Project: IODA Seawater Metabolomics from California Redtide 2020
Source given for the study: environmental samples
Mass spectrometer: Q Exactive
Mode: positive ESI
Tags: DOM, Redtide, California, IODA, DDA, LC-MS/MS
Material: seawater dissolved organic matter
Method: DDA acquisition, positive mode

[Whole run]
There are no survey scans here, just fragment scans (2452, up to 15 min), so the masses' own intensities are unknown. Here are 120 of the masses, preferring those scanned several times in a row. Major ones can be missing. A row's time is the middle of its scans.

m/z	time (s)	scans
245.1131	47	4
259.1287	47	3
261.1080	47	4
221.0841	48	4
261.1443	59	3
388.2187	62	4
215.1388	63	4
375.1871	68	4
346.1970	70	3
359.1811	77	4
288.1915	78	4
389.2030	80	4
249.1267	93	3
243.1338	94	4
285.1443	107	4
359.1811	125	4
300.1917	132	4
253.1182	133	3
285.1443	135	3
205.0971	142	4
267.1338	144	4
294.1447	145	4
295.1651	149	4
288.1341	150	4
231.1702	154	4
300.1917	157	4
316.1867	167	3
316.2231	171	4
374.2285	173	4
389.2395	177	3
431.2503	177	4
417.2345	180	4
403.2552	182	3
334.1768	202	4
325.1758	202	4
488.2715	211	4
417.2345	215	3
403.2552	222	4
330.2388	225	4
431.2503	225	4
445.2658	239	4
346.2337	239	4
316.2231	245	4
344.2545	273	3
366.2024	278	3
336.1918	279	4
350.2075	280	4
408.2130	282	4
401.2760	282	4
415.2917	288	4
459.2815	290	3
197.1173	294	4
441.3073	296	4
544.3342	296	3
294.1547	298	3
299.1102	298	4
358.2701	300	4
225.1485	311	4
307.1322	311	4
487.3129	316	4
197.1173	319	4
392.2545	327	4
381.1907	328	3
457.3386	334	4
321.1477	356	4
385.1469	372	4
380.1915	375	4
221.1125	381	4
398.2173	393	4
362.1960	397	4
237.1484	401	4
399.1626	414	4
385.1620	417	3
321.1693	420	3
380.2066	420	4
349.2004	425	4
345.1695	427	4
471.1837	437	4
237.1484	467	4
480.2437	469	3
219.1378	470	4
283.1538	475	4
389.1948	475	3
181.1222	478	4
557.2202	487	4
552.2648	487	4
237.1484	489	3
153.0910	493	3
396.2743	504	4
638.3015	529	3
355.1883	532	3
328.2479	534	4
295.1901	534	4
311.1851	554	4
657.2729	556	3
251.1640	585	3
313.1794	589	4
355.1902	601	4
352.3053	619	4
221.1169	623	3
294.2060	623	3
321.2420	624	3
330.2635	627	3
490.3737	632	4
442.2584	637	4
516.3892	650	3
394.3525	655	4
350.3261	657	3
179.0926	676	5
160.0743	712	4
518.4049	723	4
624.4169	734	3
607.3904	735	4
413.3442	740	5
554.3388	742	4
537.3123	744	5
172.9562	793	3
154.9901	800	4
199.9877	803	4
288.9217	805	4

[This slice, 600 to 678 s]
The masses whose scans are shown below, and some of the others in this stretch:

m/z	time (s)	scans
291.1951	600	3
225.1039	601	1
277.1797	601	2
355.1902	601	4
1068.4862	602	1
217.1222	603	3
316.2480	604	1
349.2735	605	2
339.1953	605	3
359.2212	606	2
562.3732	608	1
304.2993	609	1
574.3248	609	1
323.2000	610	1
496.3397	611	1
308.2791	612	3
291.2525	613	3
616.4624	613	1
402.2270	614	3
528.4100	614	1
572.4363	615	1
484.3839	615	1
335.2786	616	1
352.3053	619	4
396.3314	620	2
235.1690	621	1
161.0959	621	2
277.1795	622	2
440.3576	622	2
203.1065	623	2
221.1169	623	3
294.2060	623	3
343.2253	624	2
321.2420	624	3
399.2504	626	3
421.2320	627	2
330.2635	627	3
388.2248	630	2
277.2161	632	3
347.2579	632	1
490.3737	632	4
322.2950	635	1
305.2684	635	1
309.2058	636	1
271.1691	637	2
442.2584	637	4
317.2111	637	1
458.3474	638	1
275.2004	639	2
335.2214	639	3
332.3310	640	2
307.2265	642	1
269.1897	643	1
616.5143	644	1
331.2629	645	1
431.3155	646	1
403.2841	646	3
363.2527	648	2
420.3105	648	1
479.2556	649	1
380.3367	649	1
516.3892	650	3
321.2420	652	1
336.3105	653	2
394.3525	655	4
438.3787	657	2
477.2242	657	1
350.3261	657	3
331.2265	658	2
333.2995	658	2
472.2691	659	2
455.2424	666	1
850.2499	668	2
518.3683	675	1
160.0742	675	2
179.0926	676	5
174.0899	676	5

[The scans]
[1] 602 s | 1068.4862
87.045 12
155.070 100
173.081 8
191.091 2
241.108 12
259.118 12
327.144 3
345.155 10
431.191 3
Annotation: Likely formula C48H74O25 ([M+NH4]+, ion C48H78NO25+).
Possible structures for C48H74O25 [M+NH4]+ (probability):
- 0.21 CC(O)CC(=O)OC(C)CC(=O)OC(C)CC(=O)OC(C)CC(=O)OC(C)CC(=O)OC(C)CC(=O)OC(C)CC(=O)OC(C)CC(=O)OC(C)CC(=O)OC(C)CC(=O)OC(C)CC(=O)OC(C)CC(=O)O (in silico)
- 0.79 not listed
Fragment ions:
- 87.045 C4H7O2+
- 155.070 C8H11O3+
- 173.081 C8H13O4+
- 241.108 C12H17O5+
- 259.118 C12H19O6+
- 345.155 C16H25O8+

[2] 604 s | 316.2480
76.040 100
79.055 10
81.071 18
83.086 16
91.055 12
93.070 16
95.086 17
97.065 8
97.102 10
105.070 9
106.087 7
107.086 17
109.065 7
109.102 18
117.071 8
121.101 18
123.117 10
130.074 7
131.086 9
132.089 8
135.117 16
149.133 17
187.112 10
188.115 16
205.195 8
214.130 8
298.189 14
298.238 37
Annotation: Ion formula C17H34NO4+; adduct and structure open. Likely class: Carboxylic acids and derivatives.
Fragment ions:
- 76.040 C2H6NO2+
- 79.055 C6H7+
- 81.071 C6H9+
- 83.086 C6H11+
- 91.055 C7H7+
- 93.070 C7H9+
- 95.086 C7H11+
- 97.065 C6H9O+
- 97.102 C7H13+
- 105.070 C8H9+
- 106.087 C4H12NO2+
- 107.086 C8H11+
- 109.065 C7H9O+
- 109.102 C8H13+
- 117.071 C9H9+
- 121.101 C9H13+
- 123.117 C9H15+ (C8H19NO4 lost)
- 131.086 C10H11+
- 135.117 C10H15+
- 149.133 C11H17+
- 205.195 C15H25+
- 298.238 C17H32NO3+ (H2O lost)

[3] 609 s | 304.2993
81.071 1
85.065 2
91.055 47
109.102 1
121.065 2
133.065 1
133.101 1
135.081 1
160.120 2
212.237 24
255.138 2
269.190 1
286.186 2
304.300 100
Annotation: Benzododecinium, CCCCCCCCCCCC[N+](C)(C)Cc1ccccc1 or a close isomer (C21H38N, [M]+).
Fragment ions:
- 91.055 C7H7+
- 212.237 C14H30N+ (C7H8 lost)
- 304.300 C21H38N+ (precursor)

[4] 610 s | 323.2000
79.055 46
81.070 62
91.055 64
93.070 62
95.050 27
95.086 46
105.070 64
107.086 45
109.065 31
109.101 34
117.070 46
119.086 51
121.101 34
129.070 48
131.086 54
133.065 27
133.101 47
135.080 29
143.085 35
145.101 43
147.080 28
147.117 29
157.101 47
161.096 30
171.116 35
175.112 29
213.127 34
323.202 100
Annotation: Ion formula C22H27O2+; adduct and structure open.
Fragment ions:
- 79.055 C6H7+
- 81.070 C6H9+
- 91.055 C7H7+
- 93.070 C7H9+
- 95.050 C6H7O+
- 95.086 C7H11+
- 105.070 C8H9+
- 107.086 C8H11+
- 109.065 C7H9O+
- 109.101 C8H13+
- 117.070 C9H9+
- 119.086 C9H11+
- 121.101 C9H13+
- 129.070 C10H9+ (C12H18O2 lost)
- 131.086 C10H11+ (C12H16O2 lost)
- 133.065 C9H9O+ (C13H18O lost)
- 133.101 C10H13+ (C12H14O2 lost)
- 135.080 C9H11O+ (C13H16O lost)
- 143.085 C11H11+ (C11H16O2 lost)
- 145.101 C11H13+ (C11H14O2 lost)
- 147.080 C10H11O+ (C12H16O lost)
- 147.117 C11H15+ (C11H12O2 lost)
- 157.101 C12H13+ (C10H14O2 lost)
- 161.096 C11H13O+ (C11H14O lost)
- 171.116 C13H15+ (C9H12O2 lost)
- 175.112 C12H15O+ (C10H12O lost)
- 213.127 C15H17O+ (C7H10O lost)
- 323.202 C22H27O2+ (precursor)

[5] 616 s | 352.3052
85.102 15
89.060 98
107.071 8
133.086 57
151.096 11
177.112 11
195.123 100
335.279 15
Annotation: Likely formula C18H38O5 ([M+NH4]+, ion C18H42NO5+). Likely class: Organooxygen compounds.
Possible structures for C18H38O5 [M+NH4]+ (probability):
- 0.37 2-[2-[2-(2-decoxyethoxy)ethoxy]ethoxy]ethanol, CCCCCCCCCCOCCOCCOCCOCCO
- 0.05 2-[2-[2-[2-(8-methylnonoxy)ethoxy]ethoxy]ethoxy]ethanol, CC(C)CCCCCCCOCCOCCOCCOCCO
- 0.58 not listed
Fragment ions:
- 85.102 C6H13+
- 107.071 C4H11O3+
- 151.096 C6H15O4+
- 195.123 C8H19O5+ (C10H23N lost)
- 335.279 C18H39O5+ (NH3 lost)

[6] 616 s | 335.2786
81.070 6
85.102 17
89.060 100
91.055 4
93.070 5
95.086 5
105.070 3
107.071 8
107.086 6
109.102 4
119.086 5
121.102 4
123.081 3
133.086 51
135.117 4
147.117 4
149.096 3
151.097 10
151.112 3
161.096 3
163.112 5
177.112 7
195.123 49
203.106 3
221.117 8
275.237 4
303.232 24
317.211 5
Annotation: Appears at about the same time as scan 5, and the two masses fit one molecule, C18H38O5, as [M+NH4]+ there and [M+H]+ here. The ion is then C18H39O5+.
Possible structures for C18H38O5 [M+H]+ (probability):
- 0.18 2-[2-[2-(2-decoxyethoxy)ethoxy]ethoxy]ethanol, CCCCCCCCCCOCCOCCOCCOCCO
- 0.82 not listed
Fragment ions:
- 81.070 C6H9+
- 85.102 C6H13+
- 93.070 C7H9+
- 95.086 C7H11+
- 107.071 C4H11O3+
- 107.086 C8H11+
- 109.102 C8H13+
- 119.086 C9H11+
- 121.102 C9H13+
- 151.097 C6H15O4+ (C12H24O lost)
- 163.112 C11H15O+
- 195.123 C8H19O5+ (C10H20 lost)

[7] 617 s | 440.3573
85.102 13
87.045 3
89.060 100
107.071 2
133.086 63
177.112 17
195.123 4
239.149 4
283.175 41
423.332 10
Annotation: Likely formula C22H46O7 ([M+NH4]+, ion C22H50NO7+). Likely class: Organooxygen compounds.
Possible structures for C22H46O7 [M+NH4]+ (probability):
- 0.45 CCCCCCCCCCOCCOCCOCCOCCOCCOCCO
- 0.06 CC(C)CCCCCCCOCCOCCOCCOCCOCCOCCO
- 0.49 not listed
Fragment ions:
- 85.102 C6H13+
- 89.060 C4H9O2+
- 133.086 C6H13O3+
- 177.112 C8H17O4+
- 195.123 C8H19O5+
- 283.175 C12H27O7+ (C10H23N lost)
- 423.332 C22H47O7+ (NH3 lost)

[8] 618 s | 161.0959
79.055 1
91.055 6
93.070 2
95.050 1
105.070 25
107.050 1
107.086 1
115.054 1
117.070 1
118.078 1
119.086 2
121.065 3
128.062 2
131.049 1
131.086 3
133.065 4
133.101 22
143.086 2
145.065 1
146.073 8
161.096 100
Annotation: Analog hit: 4-Phenyl-3-buten-2-one | CC(=O)C=Cc1ccccc1 | [M+H]+ | delta +14.0157 | +CH2. That gives C11H12O ([M+H]+). Probably one more CH2 (methylated form or homolog); the site is not known. The scaffold is a hypothesis.
Fragment ions:
- 79.055 C6H7+ (C5H6O lost)
- 91.055 C7H7+ (C4H6O lost)
- 93.070 C7H9+ (C4H4O lost)
- 95.050 C6H7O+ (C5H6 lost)
- 105.070 C8H9+ (C3H4O lost)
- 107.050 C7H7O+ (C4H6 lost)
- 107.086 C8H11+ (C3H2O lost)
- 115.054 C9H7+ (C2H6O lost)
- 117.070 C9H9+ (C2H4O lost)
- 119.086 C9H11+ (C2H2O lost)
- 121.065 C8H9O+ (C3H4 lost)
- 131.049 C9H7O+ (C2H6 lost)
- 131.086 C10H11+ (CH2O lost)
- 133.101 C10H13+ (CO lost)
- 143.086 C11H11+ (H2O lost)
- 145.065 C10H9O+ (CH4 lost)
- 146.073 C10H10O+•
- 161.096 C11H13O+ (precursor)

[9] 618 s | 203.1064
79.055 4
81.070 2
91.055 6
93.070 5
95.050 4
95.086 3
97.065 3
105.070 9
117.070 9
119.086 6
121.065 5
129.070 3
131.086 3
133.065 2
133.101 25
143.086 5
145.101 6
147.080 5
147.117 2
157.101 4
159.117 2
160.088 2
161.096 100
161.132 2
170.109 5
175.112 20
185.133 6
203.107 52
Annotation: Ion formula C13H15O2+; adduct and structure open.
Fragment ions:
- 79.055 C6H7+ (C7H8O2 lost)
- 91.055 C7H7+ (C6H8O2 lost)
- 93.070 C7H9+ (C6H6O2 lost)
- 105.070 C8H9+ (C5H6O2 lost)
- 117.070 C9H9+ (C4H6O2 lost)
- 119.086 C9H11+ (C4H4O2 lost)
- 121.065 C8H9O+ (C5H6O lost)
- 133.101 C10H13+ (C3H2O2 lost)
- 143.086 C11H11+ (C2H4O2 lost)
- 145.101 C11H13+ (C2H2O2 lost)
- 147.080 C10H11O+ (C3H4O lost)
- 161.096 C11H13O+ (C2H2O lost)
- 175.112 C12H15O+ (CO lost)
- 203.107 C13H15O2+ (precursor)

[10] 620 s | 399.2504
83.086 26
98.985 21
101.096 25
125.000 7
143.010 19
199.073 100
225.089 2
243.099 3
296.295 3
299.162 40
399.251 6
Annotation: [M+H]+, C18H39O7P, CCCCOCCOP(=O)(OCCOCCCC)OCCOCCCC, Tri(butoxyethyl)phosphate [level 2]. (Organic phosphoric acids and derivatives).
Fragment ions:
- 83.086 C6H11+
- 98.985 H4O4P+
- 101.096 C6H13O+ (piece *CCOCCCC)
- 125.000 C2H6O4P+
- 143.010 C2H8O5P+
- 199.073 C6H16O5P+
- 225.089 C8H18O5P+ (C10H22O2 lost)
- 243.099 C8H20O6P+ (C10H20O lost)
- 299.162 C12H28O6P+ (piece *OP(=O)(OCCOCCCC)OCCOCCCC)
- 399.251 C18H40O7P+ (precursor)

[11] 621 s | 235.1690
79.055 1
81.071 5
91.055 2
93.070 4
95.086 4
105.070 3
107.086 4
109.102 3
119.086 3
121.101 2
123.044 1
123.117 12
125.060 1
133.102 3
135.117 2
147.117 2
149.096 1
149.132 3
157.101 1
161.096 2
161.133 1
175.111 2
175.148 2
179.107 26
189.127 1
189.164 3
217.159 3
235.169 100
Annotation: Ion formula C15H23O2+; adduct and structure open.
Fragment ions:
- 79.055 C6H7+ (C9H16O2 lost)
- 81.071 C6H9+ (C9H14O2 lost)
- 91.055 C7H7+ (C8H16O2 lost)
- 93.070 C7H9+ (C8H14O2 lost)
- 95.086 C7H11+ (C8H12O2 lost)
- 105.070 C8H9+ (C7H14O2 lost)
- 107.086 C8H11+ (C7H12O2 lost)
- 109.102 C8H13+ (C7H10O2 lost)
- 119.086 C9H11+ (C6H12O2 lost)
- 121.101 C9H13+ (C6H10O2 lost)
- 123.044 C7H7O2+ (C8H16 lost)
- 123.117 C9H15+ (C6H8O2 lost)
- 125.060 C7H9O2+ (C8H14 lost)
- 133.102 C10H13+ (C5H10O2 lost)
- 135.117 C10H15+ (C5H8O2 lost)
- 147.117 C11H15+ (C4H8O2 lost)
- 149.096 C10H13O+ (C5H10O lost)
- 149.132 C11H17+ (C4H6O2 lost)
- 157.101 C12H13+
- 161.096 C11H13O+ (C4H10O lost)
- 161.133 C12H17+ (C3H6O2 lost)
- 175.111 C12H15O+ (C3H8O lost)
- 175.148 C13H19+ (C2H4O2 lost)
- 179.107 C11H15O2+ (C4H8 lost)
- 189.127 C13H17O+ (C2H6O lost)
- 189.164 C14H21+ (CH2O2 lost)
- 217.159 C15H21O+ (H2O lost)
- 235.169 C15H23O2+ (precursor)

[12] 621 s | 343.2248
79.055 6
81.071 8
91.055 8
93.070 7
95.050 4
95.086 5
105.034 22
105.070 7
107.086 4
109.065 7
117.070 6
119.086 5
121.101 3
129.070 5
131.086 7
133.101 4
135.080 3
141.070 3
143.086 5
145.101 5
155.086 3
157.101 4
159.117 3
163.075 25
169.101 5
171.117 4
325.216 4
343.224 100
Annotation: Ion C20H32NaO3+; neutral C20H32O3, RDBE 5; structure open.
Fragment ions:
- 79.055 C6H7+
- 81.071 C6H9+
- 91.055 C7H7+
- 93.070 C7H9+
- 95.050 C6H7O+
- 95.086 C7H11+
- 105.034 C7H5O+
- 105.070 C8H9+
- 107.086 C8H11+
- 109.065 C7H9O+
- 117.070 C9H9+
- 119.086 C9H11+
- 121.101 C9H13+
- 129.070 C10H9+
- 131.086 C10H11+
- 133.101 C10H13+
- 135.080 C9H11O+
- 141.070 C11H9+
- 143.086 C11H11+
- 145.101 C11H13+ (C9H19NaO3 lost)
- 155.086 C12H11+
- 157.101 C12H13+
- 159.117 C12H15+ (C8H17NaO3 lost)
- 163.075 C10H11O2+ (C10H21NaO lost)
- 169.101 C13H13+
- 171.117 C13H15+
- 343.224 C20H32NaO3+ (precursor)

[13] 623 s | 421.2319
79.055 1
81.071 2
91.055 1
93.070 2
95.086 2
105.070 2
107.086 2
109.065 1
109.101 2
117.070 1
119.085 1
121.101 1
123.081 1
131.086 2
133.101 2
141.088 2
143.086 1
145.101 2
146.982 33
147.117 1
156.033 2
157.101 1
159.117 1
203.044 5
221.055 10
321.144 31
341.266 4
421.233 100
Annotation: Elutes with scan 10, and the two masses fit one molecule, C18H39O7P, as [M+H]+ there and [M+Na]+ here. So this ion is probably C18H39NaO7P+.
Possible structures for C18H39O7P [M+Na]+ (probability):
- 0.16 Tri(butoxyethyl)phosphate, CCCCOCCOP(=O)(OCCOCCCC)OCCOCCCC
- 0.84 not listed
Fragment ions:
- 79.055 C6H7+
- 81.071 C6H9+
- 91.055 C7H7+
- 93.070 C7H9+
- 95.086 C7H11+
- 105.070 C8H9+
- 107.086 C8H11+
- 109.101 C8H13+
- 119.085 C9H11+
- 121.101 C9H13+
- 131.086 C10H11+
- 133.101 C10H13+
- 141.088 C6H14NaO2+
- 145.101 C11H13+
- 146.982 C2H5NaO4P+
- 203.044 C6H13NaO4P+
- 221.055 C6H15NaO5P+
- 321.144 C12H27NaO6P+ (C6H12O lost)
- 341.266 C18H38NaO4+ (HPO3 lost)
- 421.233 C18H39NaO7P+ (precursor)

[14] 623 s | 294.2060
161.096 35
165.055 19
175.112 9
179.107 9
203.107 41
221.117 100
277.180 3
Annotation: Ion formula C17H28NO3+; adduct and structure open.
Fragment ions:
- 161.096 C11H13O+ (C6H15NO2 lost)
- 165.055 C9H9O3+ (C8H19N lost)
- 175.112 C12H15O+ (C5H13NO2 lost)
- 179.107 C11H15O2+ (C6H13NO lost)
- 221.117 C13H17O3+ (C4H11N lost)

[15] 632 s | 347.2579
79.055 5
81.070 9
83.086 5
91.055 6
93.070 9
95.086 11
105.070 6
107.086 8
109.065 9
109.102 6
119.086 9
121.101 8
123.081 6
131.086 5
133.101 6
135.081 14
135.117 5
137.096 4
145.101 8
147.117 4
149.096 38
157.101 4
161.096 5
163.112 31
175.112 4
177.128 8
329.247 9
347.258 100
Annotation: Ion formula C22H35O3+; adduct and structure open.
Fragment ions:
- 79.055 C6H7+
- 81.070 C6H9+
- 83.086 C6H11+
- 91.055 C7H7+
- 93.070 C7H9+
- 95.086 C7H11+
- 105.070 C8H9+
- 107.086 C8H11+
- 109.065 C7H9O+
- 109.102 C8H13+
- 119.086 C9H11+
- 121.101 C9H13+
- 123.081 C8H11O+
- 131.086 C10H11+
- 133.101 C10H13+
- 135.081 C9H11O+
- 135.117 C10H15+
- 137.096 C9H13O+
- 145.101 C11H13+
- 147.117 C11H15+
- 149.096 C10H13O+ (C12H22O2 lost)
- 157.101 C12H13+ (C10H22O3 lost)
- 161.096 C11H13O+ (C11H22O2 lost)
- 163.112 C11H15O+ (C11H20O2 lost)
- 175.112 C12H15O+ (C10H20O2 lost)
- 177.128 C12H17O+ (C10H18O2 lost)
- 329.247 C22H33O2+ (H2O lost)
- 347.258 C22H35O3+ (precursor)

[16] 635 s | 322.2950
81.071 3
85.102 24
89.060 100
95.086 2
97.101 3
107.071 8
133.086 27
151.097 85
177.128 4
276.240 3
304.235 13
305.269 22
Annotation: Tentatively 2-[2-(2-undecoxyethoxy)ethoxy]ethanol, CCCCCCCCCCCOCCOCCOCCO or a related isomer (C17H36O4, [M+NH4]+). Likely class: Organooxygen compounds.
Fragment ions:
- 85.102 C6H13+
- 107.071 C4H11O3+
- 151.097 C6H15O4+ (C11H25N lost)
- 305.269 C17H37O4+ (NH3 lost)

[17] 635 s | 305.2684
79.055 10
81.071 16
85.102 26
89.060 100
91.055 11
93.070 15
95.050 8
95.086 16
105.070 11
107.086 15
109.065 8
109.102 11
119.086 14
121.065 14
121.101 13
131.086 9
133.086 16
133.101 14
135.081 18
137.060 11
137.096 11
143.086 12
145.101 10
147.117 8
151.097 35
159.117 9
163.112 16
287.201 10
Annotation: Appears at about the same time as scan 16, and the two masses fit one molecule, C17H36O4, as [M+NH4]+ there and [M+H]+ here. So this ion is probably C17H37O4+.
Fragment ions:
- 79.055 C6H7+
- 81.071 C6H9+
- 85.102 C6H13+
- 91.055 C7H7+
- 93.070 C7H9+
- 95.050 C6H7O+
- 95.086 C7H11+
- 105.070 C8H9+
- 107.086 C8H11+
- 109.065 C7H9O+
- 109.102 C8H13+
- 119.086 C9H11+
- 121.101 C9H13+
- 133.101 C10H13+
- 137.096 C9H13O+
- 147.117 C11H15+
- 151.097 C6H15O4+ (C11H22 lost)

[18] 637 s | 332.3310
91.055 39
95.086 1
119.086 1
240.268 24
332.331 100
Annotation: Benzyl-dimethyl-tetradecylammonium, CCCCCCCCCCCCCC[N+](C)(C)Cc1ccccc1 or a close isomer (C23H42N, [M]+). Likely class: Benzene and substituted derivatives.
Fragment ions:
- 91.055 C7H7+
- 240.268 C16H34N+ (C7H8 lost)
- 332.331 C23H42N+ (precursor)

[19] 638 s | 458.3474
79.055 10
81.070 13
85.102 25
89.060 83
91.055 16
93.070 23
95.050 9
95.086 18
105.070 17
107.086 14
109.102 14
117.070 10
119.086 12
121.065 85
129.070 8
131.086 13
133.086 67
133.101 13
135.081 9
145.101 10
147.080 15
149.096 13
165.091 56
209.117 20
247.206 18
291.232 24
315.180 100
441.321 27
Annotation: Ion formula C25H48NO6+; adduct and structure open.
Fragment ions:
- 79.055 C6H7+
- 81.070 C6H9+
- 85.102 C6H13+
- 91.055 C7H7+
- 93.070 C7H9+
- 95.050 C6H7O+
- 95.086 C7H11+
- 105.070 C8H9+
- 107.086 C8H11+
- 109.102 C8H13+
- 117.070 C9H9+
- 119.086 C9H11+
- 121.065 C8H9O+
- 129.070 C10H9+
- 131.086 C10H11+
- 133.101 C10H13+
- 135.081 C9H11O+
- 145.101 C11H13+
- 147.080 C10H11O+
- 149.096 C10H13O+
- 165.091 C10H13O2+
- 209.117 C12H17O3+
- 247.206 C17H27O+
- 315.180 C16H27O6+ (C9H21N lost)
- 441.321 C25H45O6+ (NH3 lost)

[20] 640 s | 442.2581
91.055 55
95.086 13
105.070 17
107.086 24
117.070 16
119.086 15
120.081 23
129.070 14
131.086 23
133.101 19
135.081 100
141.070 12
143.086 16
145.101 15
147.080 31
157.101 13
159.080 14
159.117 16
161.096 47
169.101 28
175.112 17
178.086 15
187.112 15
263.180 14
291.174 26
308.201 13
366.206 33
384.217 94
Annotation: Best ion formula, uncertain: C26H36NO5+.
Fragment ions:
- 91.055 C7H7+
- 95.086 C7H11+
- 105.070 C8H9+
- 107.086 C8H11+
- 117.070 C9H9+
- 119.086 C9H11+
- 120.081 C8H10N+
- 129.070 C10H9+
- 131.086 C10H11+
- 133.101 C10H13+
- 135.081 C9H11O+
- 141.070 C11H9+
- 143.086 C11H11+
- 145.101 C11H13+
- 147.080 C10H11O+
- 157.101 C12H13+
- 159.080 C11H11O+
- 159.117 C12H15+
- 161.096 C11H13O+
- 169.101 C13H13+
- 175.112 C12H15O+
- 178.086 C10H12NO2+
- 187.112 C13H15O+
- 263.180 C20H23+ (C6H13NO5 lost)
- 291.174 C21H23O+ (C5H13NO4 lost)
- 308.201 C21H26NO+ (C5H10O4 lost)
- 366.206 C23H28NO3+ (C3H8O2 lost)
- 384.217 C23H30NO4+ (C3H6O lost)

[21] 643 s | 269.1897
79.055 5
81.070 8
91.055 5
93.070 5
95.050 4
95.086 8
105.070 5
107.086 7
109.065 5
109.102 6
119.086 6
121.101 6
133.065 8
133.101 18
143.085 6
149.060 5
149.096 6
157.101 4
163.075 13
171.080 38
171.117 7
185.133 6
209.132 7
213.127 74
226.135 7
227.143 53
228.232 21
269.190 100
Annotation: Ion formula C19H25O+; adduct and structure open.
Fragment ions:
- 79.055 C6H7+ (C13H18O lost)
- 81.070 C6H9+ (C13H16O lost)
- 91.055 C7H7+ (C12H18O lost)
- 93.070 C7H9+ (C12H16O lost)
- 95.050 C6H7O+ (C13H18 lost)
- 95.086 C7H11+ (C12H14O lost)
- 105.070 C8H9+ (C11H16O lost)
- 107.086 C8H11+ (C11H14O lost)
- 109.065 C7H9O+ (C12H16 lost)
- 109.102 C8H13+ (C11H12O lost)
- 119.086 C9H11+ (C10H14O lost)
- 121.101 C9H13+ (C10H12O lost)
- 133.065 C9H9O+ (C10H16 lost)
- 133.101 C10H13+ (C9H12O lost)
- 143.085 C11H11+ (C8H14O lost)
- 149.096 C10H13O+ (C9H12 lost)
- 157.101 C12H13+ (C7H12O lost)
- 171.080 C12H11O+ (C7H14 lost)
- 171.117 C13H15+ (C6H10O lost)
- 185.133 C14H17+ (C5H8O lost)
- 209.132 C16H17+ (C3H8O lost)
- 213.127 C15H17O+ (C4H8 lost)
- 227.143 C16H19O+ (C3H6 lost)
- 269.190 C19H25O+ (precursor)

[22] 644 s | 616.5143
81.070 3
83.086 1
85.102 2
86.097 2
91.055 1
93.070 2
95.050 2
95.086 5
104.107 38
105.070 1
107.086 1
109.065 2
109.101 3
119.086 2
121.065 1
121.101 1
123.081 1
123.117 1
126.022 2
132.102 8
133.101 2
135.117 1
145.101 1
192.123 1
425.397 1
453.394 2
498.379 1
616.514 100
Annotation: Formula only (level 4): ion C35H70NO7+; adduct uncertain.
Fragment ions:
- 81.070 C6H9+
- 85.102 C6H13+
- 93.070 C7H9+
- 95.050 C6H7O+
- 95.086 C7H11+
- 109.065 C7H9O+
- 109.101 C8H13+
- 119.086 C9H11+
- 133.101 C10H13+
- 616.514 C35H70NO7+ (precursor)

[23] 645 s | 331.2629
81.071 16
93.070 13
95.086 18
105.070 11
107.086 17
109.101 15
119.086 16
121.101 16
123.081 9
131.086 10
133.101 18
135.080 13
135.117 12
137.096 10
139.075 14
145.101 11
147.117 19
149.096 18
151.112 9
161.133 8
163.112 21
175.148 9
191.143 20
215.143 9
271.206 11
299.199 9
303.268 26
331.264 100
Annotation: Ion formula C22H35O2+; adduct and structure open.
Fragment ions:
- 81.071 C6H9+
- 93.070 C7H9+
- 95.086 C7H11+
- 105.070 C8H9+
- 107.086 C8H11+
- 109.101 C8H13+
- 119.086 C9H11+
- 121.101 C9H13+
- 123.081 C8H11O+
- 131.086 C10H11+
- 133.101 C10H13+ (C12H22O2 lost)
- 135.080 C9H11O+ (C13H24O lost)
- 135.117 C10H15+ (C12H20O2 lost)
- 137.096 C9H13O+ (C13H22O lost)
- 139.075 C8H11O2+ (C14H24 lost)
- 145.101 C11H13+ (C11H22O2 lost)
- 147.117 C11H15+ (C11H20O2 lost)
- 149.096 C10H13O+ (C12H22O lost)
- 151.112 C10H15O+ (C12H20O lost)
- 161.133 C12H17+ (C10H18O2 lost)
- 163.112 C11H15O+ (C11H20O lost)
- 175.148 C13H19+ (C9H16O2 lost)
- 191.143 C13H19O+ (C9H16O lost)
- 215.143 C15H19O+ (C7H16O lost)
- 271.206 C19H27O+ (C3H8O lost)
- 303.268 C21H35O+ (CO lost)
- 331.264 C22H35O2+ (precursor)

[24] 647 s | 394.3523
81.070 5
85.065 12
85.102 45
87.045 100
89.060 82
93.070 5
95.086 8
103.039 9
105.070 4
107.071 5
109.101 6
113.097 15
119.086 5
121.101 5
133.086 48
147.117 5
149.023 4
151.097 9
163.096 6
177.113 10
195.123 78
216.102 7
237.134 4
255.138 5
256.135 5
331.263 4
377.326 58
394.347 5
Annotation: Likely formula C21H44O5 ([M+NH4]+, ion C21H48NO5+). Likely class: Organooxygen compounds.
Possible structures for C21H44O5 [M+NH4]+ (probability):
- 0.39 2-[2-[2-(2-tridecoxyethoxy)ethoxy]ethoxy]ethanol, CCCCCCCCCCCCCOCCOCCOCCOCCO
- 0.11 2-[2-[2-[2-(11-methyldodecoxy)ethoxy]ethoxy]ethoxy]ethanol, CC(C)CCCCCCCCCCOCCOCCOCCOCCO
- 0.03 CCCCCCCCCC(C)CCOCCOCCOCCOCCO (in silico)
- 0.47 not listed
Fragment ions:
- 81.070 C6H9+
- 85.065 C5H9O+
- 85.102 C6H13+
- 87.045 C4H7O2+
- 93.070 C7H9+
- 95.086 C7H11+
- 103.039 C4H7O3+
- 105.070 C8H9+
- 107.071 C4H11O3+
- 109.101 C8H13+
- 113.097 C7H13O+
- 119.086 C9H11+
- 121.101 C9H13+
- 147.117 C11H15+
- 151.097 C6H15O4+
- 163.096 C7H15O4+
- 195.123 C8H19O5+ (C13H29N lost)
- 377.326 C21H45O5+ (NH3 lost)

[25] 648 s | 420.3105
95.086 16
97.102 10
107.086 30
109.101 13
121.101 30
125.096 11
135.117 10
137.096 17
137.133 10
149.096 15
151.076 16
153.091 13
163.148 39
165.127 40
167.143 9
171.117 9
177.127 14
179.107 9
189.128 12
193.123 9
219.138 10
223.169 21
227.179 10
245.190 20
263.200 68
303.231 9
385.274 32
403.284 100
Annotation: Ion formula C25H42NO4+; adduct and structure open.
Fragment ions:
- 95.086 C7H11+
- 97.102 C7H13+
- 107.086 C8H11+
- 109.101 C8H13+
- 121.101 C9H13+
- 125.096 C8H13O+
- 135.117 C10H15+
- 137.096 C9H13O+
- 137.133 C10H17+
- 149.096 C10H13O+
- 151.076 C9H11O2+
- 153.091 C9H13O2+
- 163.148 C12H19+
- 165.127 C11H17O+
- 167.143 C11H19O+
- 171.117 C13H15+
- 177.127 C12H17O+
- 179.107 C11H15O2+
- 189.128 C13H17O+
- 193.123 C12H17O2+
- 219.138 C14H19O2+
- 223.169 C14H23O2+ (C11H19NO2 lost)
- 227.179 C17H23+ (C8H19NO4 lost)
- 245.190 C17H25O+ (C8H17NO3 lost)
- 263.200 C17H27O2+ (C8H15NO2 lost)
- 303.231 C20H31O2+ (C5H11NO2 lost)
- 385.274 C25H37O3+ (H2O + NH3 lost)
- 403.284 C25H39O4+ (NH3 lost)

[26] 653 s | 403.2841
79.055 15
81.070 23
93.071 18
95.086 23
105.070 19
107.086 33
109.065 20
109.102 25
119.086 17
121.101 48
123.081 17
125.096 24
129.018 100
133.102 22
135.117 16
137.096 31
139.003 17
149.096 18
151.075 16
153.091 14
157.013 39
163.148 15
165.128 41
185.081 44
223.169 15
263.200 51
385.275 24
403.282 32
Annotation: Ion formula C25H39O4+; adduct and structure open.
Fragment ions:
- 79.055 C6H7+
- 81.070 C6H9+
- 93.071 C7H9+
- 95.086 C7H11+
- 105.070 C8H9+
- 107.086 C8H11+
- 109.065 C7H9O+
- 109.102 C8H13+
- 119.086 C9H11+
- 121.101 C9H13+
- 123.081 C8H11O+
- 125.096 C8H13O+
- 129.018 C5H5O4+
- 133.102 C10H13+
- 135.117 C10H15+
- 137.096 C9H13O+
- 149.096 C10H13O+
- 151.075 C9H11O2+
- 153.091 C9H13O2+
- 163.148 C12H19+
- 165.128 C11H17O+
- 185.081 C9H13O4+
- 223.169 C14H23O2+ (C11H16O2 lost)
- 263.200 C17H27O2+ (C8H12O2 lost)
- 385.275 C25H37O3+ (H2O lost)
- 403.282 C25H39O4+ (precursor)

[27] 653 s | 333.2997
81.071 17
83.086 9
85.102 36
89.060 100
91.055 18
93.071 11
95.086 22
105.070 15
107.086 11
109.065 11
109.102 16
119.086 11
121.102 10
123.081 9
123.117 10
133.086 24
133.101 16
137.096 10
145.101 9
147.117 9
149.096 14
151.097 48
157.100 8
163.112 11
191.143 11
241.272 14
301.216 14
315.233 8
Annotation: Likely formula C19H40O4 ([M+H]+, ion C19H41O4+). Likely class: Organooxygen compounds.
Possible structures for C19H40O4 [M+H]+ (probability):
- 0.51 2-[2-(2-tridecoxyethoxy)ethoxy]ethanol, CCCCCCCCCCCCCOCCOCCOCCO
- 0.49 not listed
Fragment ions:
- 81.071 C6H9+
- 83.086 C6H11+
- 85.102 C6H13+
- 91.055 C7H7+
- 93.071 C7H9+
- 95.086 C7H11+
- 105.070 C8H9+
- 107.086 C8H11+
- 109.065 C7H9O+
- 109.102 C8H13+
- 119.086 C9H11+
- 121.102 C9H13+
- 123.081 C8H11O+
- 123.117 C9H15+
- 133.101 C10H13+
- 137.096 C9H13O+
- 147.117 C11H15+
- 151.097 C6H15O4+ (C13H26 lost)

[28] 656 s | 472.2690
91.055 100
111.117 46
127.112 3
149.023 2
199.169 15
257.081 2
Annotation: Ion formula C27H38NO6+; adduct and structure open. Likely class: Benzene and substituted derivatives.
Fragment ions:
- 91.055 C7H7+
- 111.117 C8H15+
- 199.169 C12H23O2+

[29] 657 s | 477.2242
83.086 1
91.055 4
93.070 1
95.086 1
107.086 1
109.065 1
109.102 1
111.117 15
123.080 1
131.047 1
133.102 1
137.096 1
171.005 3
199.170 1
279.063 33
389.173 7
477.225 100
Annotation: Tentatively CC(C)C(=O)OCC(C)(C)C(OC(=O)c1ccccc1C(=O)OCc1ccccc1)C(C)C or a related isomer (C27H34O6, [M+Na]+). Likely class: Benzene and substituted derivatives.
Fragment ions:
- 91.055 C7H7+
- 111.117 C8H15+
- 279.063 C15H12NaO4+ (C12H22O2 lost)
- 389.173 C23H26NaO4+ (C4H8O2 lost)
- 477.225 C27H34NaO6+ (precursor)

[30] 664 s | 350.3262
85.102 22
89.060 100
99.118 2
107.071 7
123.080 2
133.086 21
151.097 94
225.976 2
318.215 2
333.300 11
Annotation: Appears at about the same time as scan 27, and together they fit one molecule, C19H40O4, as [M+H]+ there and [M+NH4]+ here. Tentatively 2-[2-(2-tridecoxyethoxy)ethoxy]ethanol, CCCCCCCCCCCCCOCCOCCOCCO or a related isomer (C19H40O4, [M+NH4]+). Likely class: Organooxygen compounds.
Fragment ions:
- 85.102 C6H13+
- 107.071 C4H11O3+
- 151.097 C6H15O4+ (C13H29N lost)
- 333.300 C19H41O4+ (NH3 lost)

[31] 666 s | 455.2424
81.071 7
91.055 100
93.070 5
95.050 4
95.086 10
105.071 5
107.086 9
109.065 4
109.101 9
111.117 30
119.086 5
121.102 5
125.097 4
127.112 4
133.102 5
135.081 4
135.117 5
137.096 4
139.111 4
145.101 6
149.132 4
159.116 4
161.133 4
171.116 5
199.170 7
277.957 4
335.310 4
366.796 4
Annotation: Likely formula C27H34O6 ([M+H]+, ion C27H35O6+).
Fragment ions:
- 81.071 C6H9+
- 91.055 C7H7+
- 93.070 C7H9+
- 95.086 C7H11+
- 105.071 C8H9+
- 107.086 C8H11+
- 109.065 C7H9O+
- 109.101 C8H13+
- 111.117 C8H15+
- 119.086 C9H11+
- 121.102 C9H13+
- 133.102 C10H13+
- 135.081 C9H11O+
- 135.117 C10H15+
- 137.096 C9H13O+
- 145.101 C11H13+
- 149.132 C11H17+
- 159.116 C12H15+
- 161.133 C12H17+
- 171.116 C13H15+
- 199.170 C12H23O2+

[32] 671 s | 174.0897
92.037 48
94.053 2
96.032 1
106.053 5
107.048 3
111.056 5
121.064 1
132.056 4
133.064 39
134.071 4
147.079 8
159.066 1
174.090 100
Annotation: Losses from the precursor: HCN to 147.079. By mass alone: 134.071 C7H8N3+, 132.056 C7H6N3+. No confident formula. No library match.

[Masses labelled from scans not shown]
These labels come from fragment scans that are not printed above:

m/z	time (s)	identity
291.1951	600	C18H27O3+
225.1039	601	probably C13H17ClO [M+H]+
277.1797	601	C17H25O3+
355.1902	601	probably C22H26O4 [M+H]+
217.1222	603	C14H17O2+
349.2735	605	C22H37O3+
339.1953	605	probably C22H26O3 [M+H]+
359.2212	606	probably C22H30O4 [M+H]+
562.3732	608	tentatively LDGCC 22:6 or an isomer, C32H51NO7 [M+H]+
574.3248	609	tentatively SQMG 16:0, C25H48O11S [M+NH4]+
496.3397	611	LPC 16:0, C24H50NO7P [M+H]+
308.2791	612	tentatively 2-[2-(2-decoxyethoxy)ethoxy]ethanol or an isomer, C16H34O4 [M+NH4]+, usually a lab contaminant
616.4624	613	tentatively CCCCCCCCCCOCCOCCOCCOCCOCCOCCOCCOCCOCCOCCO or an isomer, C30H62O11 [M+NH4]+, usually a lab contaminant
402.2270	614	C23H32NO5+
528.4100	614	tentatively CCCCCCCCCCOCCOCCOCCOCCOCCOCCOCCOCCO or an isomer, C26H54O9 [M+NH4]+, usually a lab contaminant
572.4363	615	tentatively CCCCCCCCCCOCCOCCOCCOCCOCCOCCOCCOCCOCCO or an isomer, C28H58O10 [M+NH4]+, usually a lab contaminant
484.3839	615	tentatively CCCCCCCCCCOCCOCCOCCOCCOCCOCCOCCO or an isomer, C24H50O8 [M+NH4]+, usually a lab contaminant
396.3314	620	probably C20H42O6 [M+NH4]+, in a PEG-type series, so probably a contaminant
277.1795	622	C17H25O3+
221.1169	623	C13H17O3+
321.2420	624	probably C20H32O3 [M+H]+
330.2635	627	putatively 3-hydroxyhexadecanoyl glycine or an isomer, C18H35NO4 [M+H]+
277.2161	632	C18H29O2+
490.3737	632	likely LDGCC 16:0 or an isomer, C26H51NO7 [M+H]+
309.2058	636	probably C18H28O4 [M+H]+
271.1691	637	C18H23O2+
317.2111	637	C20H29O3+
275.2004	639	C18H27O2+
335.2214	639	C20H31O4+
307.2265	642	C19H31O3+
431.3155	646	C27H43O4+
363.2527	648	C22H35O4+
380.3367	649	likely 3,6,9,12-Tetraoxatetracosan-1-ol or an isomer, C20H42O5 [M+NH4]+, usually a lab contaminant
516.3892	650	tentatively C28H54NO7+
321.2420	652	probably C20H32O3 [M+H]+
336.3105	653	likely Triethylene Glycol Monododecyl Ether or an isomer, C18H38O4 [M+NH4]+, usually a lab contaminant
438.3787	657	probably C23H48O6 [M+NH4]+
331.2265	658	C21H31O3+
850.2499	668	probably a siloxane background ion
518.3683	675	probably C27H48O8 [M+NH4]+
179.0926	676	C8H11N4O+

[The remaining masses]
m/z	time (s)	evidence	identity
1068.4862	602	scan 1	probably C48H74O25 [M+NH4]+
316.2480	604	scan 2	C17H34NO4+
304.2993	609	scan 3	Benzododecinium or an isomer, C21H38N [M]+, usually a lab contaminant
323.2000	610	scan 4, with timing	probably [M+H-2H2O]+ of the molecule that gives 359.2212 (C22H30O4)
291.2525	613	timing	probably [M+H]+ of the molecule that gives 308.2791 (tentatively 2-[2-(2-decoxyethoxy)ethoxy]ethanol or an isomer), usually a lab contaminant
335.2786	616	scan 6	probably C18H38O5 [M+H]+
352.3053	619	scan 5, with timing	probably [M+NH4]+ of the molecule that gives 335.2786 (C18H38O5)
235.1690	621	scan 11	C15H23O2+
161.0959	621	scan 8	probably C11H12O [M+H]+
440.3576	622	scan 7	probably C22H46O7 [M+NH4]+, in a PEG-type series, so probably a contaminant
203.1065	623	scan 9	C13H15O2+
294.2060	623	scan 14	C17H28NO3+
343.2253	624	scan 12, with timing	probably [M+Na]+ of the molecule that gives 321.2420 (C20H32O3)
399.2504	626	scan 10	putatively Tri(butoxyethyl)phosphate, C18H39O7P [M+H]+, usually a lab contaminant
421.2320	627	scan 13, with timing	probably [M+Na]+ of the molecule that gives 399.2504 (putatively Tri(butoxyethyl)phosphate), usually a lab contaminant
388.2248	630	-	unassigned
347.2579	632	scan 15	C22H35O3+
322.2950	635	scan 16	tentatively 2-[2-(2-undecoxyethoxy)ethoxy]ethanol or an isomer, C17H36O4 [M+NH4]+, usually a lab contaminant
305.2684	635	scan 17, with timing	probably [M+H]+ of the molecule that gives 322.2950 (tentatively 2-[2-(2-undecoxyethoxy)ethoxy]ethanol or an isomer), usually a lab contaminant
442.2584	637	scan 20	tentatively C26H36NO5+
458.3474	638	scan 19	C25H48NO6+
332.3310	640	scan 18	Benzyl-dimethyl-tetradecylammonium or an isomer, C23H42N [M]+, usually a lab contaminant
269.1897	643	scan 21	C19H25O+
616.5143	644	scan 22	C35H70NO7+
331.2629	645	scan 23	C22H35O2+
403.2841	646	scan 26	C25H39O4+
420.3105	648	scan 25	C25H42NO4+
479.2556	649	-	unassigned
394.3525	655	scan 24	probably C21H44O5 [M+NH4]+
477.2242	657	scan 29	tentatively CC(C)C(=O)OCC(C)(C)C(OC(=O)c1ccccc1C(=O)OCc1ccccc1)C(C)C or an isomer, C27H34O6 [M+Na]+, usually a lab contaminant
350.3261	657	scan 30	tentatively 2-[2-(2-tridecoxyethoxy)ethoxy]ethanol or an isomer, C19H40O4 [M+NH4]+, usually a lab contaminant
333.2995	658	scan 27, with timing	probably [M+H]+ of the molecule that gives 350.3261 (tentatively 2-[2-(2-tridecoxyethoxy)ethoxy]ethanol or an isomer), usually a lab contaminant
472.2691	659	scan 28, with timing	probably [M+NH4]+ of the molecule that gives 477.2242 (C27H34O6), usually a lab contaminant
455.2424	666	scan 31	probably C27H34O6 [M+H]+
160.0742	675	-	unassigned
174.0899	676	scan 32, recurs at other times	unassigned (perhaps background, or a peak's tail)

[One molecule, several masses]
- At 606 s, 2 masses probably come from one molecule, C22H30O4: 359.2212 [M+H]+ and 323.2000 [M+H-2H2O]+.
- At 612 s, 2 masses probably come from one molecule, tentatively 2-[2-(2-decoxyethoxy)ethoxy]ethanol or an isomer (C16H34O4), usually a lab contaminant: 308.2791 [M+NH4]+ and 291.2525 [M+H]+.
- At 616 s, 2 masses probably come from one molecule, C18H38O5: 335.2786 [M+H]+ and 352.3053 [M+NH4]+.
- At 624 s, 2 masses probably come from one molecule, C20H32O3: 321.2420 [M+H]+ and 343.2253 [M+Na]+.
- At 626 s, 2 masses probably come from one molecule, putatively Tri(butoxyethyl)phosphate (C18H39O7P), usually a lab contaminant: 399.2504 [M+H]+ and 421.2320 [M+Na]+.
- At 635 s, 2 masses probably come from one molecule, tentatively 2-[2-(2-undecoxyethoxy)ethoxy]ethanol or an isomer (C17H36O4), usually a lab contaminant: 322.2950 [M+NH4]+ and 305.2684 [M+H]+.
- At 657 s, 2 masses probably come from one molecule, tentatively CC(C)C(=O)OCC(C)(C)C(OC(=O)c1ccccc1C(=O)OCc1ccccc1)C(C)C or an isomer (C27H34O6), usually a lab contaminant: 477.2242 [M+Na]+ and 472.2691 [M+NH4]+.
- At 657 s, 2 masses probably come from one molecule, tentatively 2-[2-(2-tridecoxyethoxy)ethoxy]ethanol or an isomer (C19H40O4), usually a lab contaminant: 350.3261 [M+NH4]+ and 333.2995 [M+H]+.